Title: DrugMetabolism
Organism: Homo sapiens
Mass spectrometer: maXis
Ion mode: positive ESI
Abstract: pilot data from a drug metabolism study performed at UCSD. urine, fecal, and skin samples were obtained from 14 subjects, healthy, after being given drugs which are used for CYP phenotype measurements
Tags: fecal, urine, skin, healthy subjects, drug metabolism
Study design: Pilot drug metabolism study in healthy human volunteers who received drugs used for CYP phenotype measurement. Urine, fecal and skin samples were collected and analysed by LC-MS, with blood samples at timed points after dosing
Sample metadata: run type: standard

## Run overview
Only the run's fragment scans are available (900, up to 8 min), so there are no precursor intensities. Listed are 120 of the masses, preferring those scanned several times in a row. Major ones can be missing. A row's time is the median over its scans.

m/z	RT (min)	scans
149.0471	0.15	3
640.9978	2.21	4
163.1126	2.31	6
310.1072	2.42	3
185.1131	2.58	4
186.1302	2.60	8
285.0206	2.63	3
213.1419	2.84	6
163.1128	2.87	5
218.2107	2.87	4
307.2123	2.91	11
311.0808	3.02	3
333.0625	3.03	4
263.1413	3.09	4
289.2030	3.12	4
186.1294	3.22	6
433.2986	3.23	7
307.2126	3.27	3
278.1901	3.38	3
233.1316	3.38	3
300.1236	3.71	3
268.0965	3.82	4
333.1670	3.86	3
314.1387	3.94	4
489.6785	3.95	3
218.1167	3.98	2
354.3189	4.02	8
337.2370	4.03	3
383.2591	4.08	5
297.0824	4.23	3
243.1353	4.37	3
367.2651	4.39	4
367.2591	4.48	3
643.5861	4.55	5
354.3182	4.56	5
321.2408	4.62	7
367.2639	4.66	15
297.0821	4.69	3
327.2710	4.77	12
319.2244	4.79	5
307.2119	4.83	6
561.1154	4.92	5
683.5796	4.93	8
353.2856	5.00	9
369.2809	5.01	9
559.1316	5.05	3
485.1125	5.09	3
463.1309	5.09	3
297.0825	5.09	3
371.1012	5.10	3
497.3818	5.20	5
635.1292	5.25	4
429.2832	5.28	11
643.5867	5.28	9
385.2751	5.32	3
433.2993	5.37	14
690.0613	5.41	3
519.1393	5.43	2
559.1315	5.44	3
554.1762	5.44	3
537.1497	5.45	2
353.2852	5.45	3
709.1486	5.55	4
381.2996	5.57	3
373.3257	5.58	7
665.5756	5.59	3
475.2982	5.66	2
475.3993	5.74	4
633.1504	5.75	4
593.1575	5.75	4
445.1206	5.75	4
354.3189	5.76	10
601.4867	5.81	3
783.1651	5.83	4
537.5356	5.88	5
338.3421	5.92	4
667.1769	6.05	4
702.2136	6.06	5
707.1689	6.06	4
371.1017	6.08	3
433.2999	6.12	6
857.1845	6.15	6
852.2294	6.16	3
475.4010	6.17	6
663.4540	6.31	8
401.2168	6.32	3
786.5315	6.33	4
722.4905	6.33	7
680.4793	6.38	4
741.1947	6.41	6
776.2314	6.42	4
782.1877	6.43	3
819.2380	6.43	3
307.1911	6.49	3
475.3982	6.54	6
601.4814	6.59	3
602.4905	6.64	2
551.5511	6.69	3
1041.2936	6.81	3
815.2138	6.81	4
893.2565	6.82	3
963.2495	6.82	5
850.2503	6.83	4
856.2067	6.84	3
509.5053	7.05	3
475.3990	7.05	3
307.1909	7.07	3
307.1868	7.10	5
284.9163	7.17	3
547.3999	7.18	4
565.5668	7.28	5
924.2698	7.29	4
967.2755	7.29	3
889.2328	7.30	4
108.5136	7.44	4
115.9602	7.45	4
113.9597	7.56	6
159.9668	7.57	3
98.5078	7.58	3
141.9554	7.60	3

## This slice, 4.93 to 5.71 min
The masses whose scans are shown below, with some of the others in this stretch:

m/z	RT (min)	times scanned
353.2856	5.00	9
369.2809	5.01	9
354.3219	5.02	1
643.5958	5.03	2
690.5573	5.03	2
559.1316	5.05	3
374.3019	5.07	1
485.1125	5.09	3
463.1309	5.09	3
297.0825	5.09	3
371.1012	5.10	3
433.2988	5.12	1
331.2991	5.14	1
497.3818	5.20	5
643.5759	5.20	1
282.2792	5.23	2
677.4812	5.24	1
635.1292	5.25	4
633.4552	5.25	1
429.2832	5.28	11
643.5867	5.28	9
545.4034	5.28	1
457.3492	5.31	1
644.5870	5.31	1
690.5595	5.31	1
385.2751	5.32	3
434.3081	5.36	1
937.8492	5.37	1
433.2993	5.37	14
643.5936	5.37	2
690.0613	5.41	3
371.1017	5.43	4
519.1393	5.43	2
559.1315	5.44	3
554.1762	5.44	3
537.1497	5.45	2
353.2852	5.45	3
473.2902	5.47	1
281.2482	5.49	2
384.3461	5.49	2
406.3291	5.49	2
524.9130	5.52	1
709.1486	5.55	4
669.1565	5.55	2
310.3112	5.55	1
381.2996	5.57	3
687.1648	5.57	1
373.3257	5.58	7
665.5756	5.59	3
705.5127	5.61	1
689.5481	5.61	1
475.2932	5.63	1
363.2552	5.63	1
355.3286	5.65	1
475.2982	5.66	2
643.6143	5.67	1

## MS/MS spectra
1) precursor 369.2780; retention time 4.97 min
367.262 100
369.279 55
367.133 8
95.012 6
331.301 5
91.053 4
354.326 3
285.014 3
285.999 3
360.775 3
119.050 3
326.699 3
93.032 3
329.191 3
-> Ranked ion formulas (unconfirmed): C25H37O2+, score 0.40. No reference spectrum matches.

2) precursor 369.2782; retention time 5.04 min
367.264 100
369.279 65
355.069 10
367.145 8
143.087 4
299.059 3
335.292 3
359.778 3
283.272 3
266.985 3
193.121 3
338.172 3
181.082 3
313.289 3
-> Ranked ion formulas (unconfirmed): C25H37O2+, score 0.22. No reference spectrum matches.

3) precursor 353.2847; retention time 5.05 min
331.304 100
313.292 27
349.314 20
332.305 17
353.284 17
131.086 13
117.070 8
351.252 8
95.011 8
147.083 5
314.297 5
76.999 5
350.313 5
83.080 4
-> By mass alone: 131.086 C10H11+, 117.070 C9H9+. No confident formula. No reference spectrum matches.

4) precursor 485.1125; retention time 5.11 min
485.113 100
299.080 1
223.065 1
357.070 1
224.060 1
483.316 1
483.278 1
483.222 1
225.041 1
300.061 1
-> Ion formula probably C23H21F3N2NaO3S+. This ion alone may not settle the call.

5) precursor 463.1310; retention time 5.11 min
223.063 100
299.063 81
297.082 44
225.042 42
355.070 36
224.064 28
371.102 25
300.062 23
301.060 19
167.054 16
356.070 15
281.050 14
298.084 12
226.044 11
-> No confident formula. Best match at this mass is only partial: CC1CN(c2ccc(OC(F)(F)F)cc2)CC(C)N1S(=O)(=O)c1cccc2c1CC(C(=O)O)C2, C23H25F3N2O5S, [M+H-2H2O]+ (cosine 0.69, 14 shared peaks).

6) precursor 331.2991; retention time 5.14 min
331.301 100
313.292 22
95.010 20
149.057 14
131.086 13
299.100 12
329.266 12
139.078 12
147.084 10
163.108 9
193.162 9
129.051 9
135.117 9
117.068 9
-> By mass alone: 135.117 C10H15+. No confident formula. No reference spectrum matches.

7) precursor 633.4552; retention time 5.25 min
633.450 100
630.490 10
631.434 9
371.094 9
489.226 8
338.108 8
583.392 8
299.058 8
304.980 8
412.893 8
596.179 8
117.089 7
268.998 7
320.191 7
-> Ion formula probably C32H66NaO10+. This ion alone may not settle the call.

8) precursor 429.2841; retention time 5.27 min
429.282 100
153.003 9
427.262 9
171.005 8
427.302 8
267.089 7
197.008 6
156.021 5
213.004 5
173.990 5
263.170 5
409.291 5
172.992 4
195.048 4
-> Ion formula probably C23H41O7+. This scan alone may not settle the call.

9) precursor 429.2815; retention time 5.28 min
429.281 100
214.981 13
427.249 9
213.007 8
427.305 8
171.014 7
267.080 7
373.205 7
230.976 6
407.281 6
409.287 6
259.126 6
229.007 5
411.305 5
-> Ion formula probably C23H41O7+. This scan alone may not settle the call.

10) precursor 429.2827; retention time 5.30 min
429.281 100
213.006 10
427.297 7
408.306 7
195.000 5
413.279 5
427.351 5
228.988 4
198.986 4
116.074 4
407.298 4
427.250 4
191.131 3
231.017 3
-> Ion formula probably C23H41O7+. This scan alone may not settle the call.

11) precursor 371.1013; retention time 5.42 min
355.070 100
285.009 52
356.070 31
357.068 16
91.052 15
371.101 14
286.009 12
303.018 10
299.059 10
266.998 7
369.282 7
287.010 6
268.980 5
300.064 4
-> Likely siloxane background ion.

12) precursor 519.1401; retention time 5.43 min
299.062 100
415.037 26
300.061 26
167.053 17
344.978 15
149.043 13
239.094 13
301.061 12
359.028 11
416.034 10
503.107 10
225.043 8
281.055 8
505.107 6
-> Likely siloxane background ion.

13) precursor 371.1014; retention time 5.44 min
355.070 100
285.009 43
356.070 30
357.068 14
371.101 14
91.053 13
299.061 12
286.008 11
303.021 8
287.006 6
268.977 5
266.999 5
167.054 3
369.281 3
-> Likely siloxane background ion.

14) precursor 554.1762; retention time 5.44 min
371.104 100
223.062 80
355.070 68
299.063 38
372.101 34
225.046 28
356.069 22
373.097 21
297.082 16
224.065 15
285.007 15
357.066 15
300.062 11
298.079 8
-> Likely siloxane background ion.

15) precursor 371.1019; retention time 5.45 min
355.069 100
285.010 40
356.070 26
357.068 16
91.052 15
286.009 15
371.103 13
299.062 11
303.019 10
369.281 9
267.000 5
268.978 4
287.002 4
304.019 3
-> Likely siloxane background ion.

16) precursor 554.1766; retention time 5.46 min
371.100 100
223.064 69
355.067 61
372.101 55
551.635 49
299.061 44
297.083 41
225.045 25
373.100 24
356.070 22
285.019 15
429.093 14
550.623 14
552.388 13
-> Likely siloxane background ion.

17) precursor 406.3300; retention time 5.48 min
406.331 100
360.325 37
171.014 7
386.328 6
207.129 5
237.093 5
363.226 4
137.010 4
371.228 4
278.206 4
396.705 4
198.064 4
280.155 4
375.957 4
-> Ion formula probably C25H44NO3+. This scan alone may not settle the call.

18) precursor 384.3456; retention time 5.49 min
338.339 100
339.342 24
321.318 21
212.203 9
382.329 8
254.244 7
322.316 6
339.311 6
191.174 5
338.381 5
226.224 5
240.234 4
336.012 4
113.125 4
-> Ion formula probably C23H46NO3+.
Annotated peaks: 338.339 C22H44NO+ loss of CH2O2; 254.244 C16H32NO+

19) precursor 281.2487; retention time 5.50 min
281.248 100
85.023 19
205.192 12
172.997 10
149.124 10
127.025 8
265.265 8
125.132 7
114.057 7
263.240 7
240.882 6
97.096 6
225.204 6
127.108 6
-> Ion formula C18H33O2+; adduct and structure open. This scan alone may not settle the call.

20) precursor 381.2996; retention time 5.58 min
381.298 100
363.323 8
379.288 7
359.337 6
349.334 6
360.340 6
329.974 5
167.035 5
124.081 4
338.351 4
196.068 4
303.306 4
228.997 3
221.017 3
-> Ion formula C21H42NaO4+; adduct and structure open. This ion alone may not settle the call.

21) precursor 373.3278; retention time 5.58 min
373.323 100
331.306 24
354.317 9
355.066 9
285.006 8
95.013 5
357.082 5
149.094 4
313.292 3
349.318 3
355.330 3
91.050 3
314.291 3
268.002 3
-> By mass alone: 95.013 C5H3O2+. No confident formula. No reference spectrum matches.

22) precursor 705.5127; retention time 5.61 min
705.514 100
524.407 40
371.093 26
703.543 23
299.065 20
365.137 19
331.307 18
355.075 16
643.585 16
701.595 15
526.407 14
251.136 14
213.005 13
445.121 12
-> Ion formula probably C36H74NaO11+. This ion alone may not settle the call.

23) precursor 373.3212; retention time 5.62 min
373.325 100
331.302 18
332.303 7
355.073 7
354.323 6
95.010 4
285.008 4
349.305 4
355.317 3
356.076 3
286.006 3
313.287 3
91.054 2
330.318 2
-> By mass alone: 91.054 C7H7+. No confident formula. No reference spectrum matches.

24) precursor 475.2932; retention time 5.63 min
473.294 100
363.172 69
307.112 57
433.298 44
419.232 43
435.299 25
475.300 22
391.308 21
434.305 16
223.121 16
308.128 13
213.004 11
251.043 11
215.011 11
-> Ion formula C28H44O4P+; adduct and structure open. This scan alone may not settle the call.

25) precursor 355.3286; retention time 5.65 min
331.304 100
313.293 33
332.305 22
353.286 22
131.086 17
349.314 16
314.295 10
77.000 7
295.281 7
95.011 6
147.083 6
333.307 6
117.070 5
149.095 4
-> By mass alone: 131.086 C10H11+, 117.070 C9H9+. No confident formula. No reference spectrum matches.

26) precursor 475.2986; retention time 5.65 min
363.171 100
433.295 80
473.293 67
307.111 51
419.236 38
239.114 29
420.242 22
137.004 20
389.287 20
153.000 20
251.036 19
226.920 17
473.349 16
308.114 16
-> Ion formula C28H44O4P+; adduct and structure open. This scan alone may not settle the call.

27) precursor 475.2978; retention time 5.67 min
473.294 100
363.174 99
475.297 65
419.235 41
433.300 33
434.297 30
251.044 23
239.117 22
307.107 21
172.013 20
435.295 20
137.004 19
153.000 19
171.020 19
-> Ion formula C28H44O4P+; adduct and structure open. This scan alone may not settle the call.

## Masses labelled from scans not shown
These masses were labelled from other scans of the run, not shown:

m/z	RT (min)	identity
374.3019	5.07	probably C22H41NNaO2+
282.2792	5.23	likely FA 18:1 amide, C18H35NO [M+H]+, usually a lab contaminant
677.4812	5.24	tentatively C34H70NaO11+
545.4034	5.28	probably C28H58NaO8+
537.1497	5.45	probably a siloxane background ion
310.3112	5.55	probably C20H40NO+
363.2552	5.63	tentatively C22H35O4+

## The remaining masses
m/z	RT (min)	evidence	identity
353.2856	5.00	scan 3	unlabelled
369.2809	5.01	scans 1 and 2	unlabelled
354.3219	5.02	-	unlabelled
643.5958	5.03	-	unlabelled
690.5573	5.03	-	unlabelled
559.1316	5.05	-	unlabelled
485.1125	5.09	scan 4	tentatively C23H21F3N2NaO3S+
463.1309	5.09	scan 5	unlabelled
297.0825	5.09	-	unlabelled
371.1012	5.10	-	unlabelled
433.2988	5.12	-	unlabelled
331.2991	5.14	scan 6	unlabelled
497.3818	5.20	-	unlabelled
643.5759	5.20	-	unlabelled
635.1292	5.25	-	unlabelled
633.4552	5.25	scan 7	tentatively C32H66NaO10+
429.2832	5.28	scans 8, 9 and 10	tentatively C23H41O7+
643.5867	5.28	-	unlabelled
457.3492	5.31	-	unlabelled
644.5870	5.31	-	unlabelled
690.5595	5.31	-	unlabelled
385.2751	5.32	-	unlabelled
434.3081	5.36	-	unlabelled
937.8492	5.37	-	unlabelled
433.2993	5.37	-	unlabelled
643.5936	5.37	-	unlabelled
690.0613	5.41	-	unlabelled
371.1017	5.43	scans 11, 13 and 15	probably a siloxane background ion
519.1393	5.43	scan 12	probably a siloxane background ion
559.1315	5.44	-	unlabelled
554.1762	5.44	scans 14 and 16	probably a siloxane background ion
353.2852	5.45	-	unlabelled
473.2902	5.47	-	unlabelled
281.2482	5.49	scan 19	probably C18H33O2+
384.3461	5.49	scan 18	tentatively C23H46NO3+
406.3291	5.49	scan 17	tentatively C25H44NO3+
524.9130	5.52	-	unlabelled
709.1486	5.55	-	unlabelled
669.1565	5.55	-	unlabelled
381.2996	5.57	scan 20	probably C21H42NaO4+
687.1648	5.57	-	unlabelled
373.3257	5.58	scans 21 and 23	unlabelled
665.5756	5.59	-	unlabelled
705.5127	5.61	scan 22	tentatively C36H74NaO11+
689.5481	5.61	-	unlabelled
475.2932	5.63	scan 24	probably C28H44O4P+
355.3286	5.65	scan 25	unlabelled
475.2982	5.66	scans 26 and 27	probably C28H44O4P+
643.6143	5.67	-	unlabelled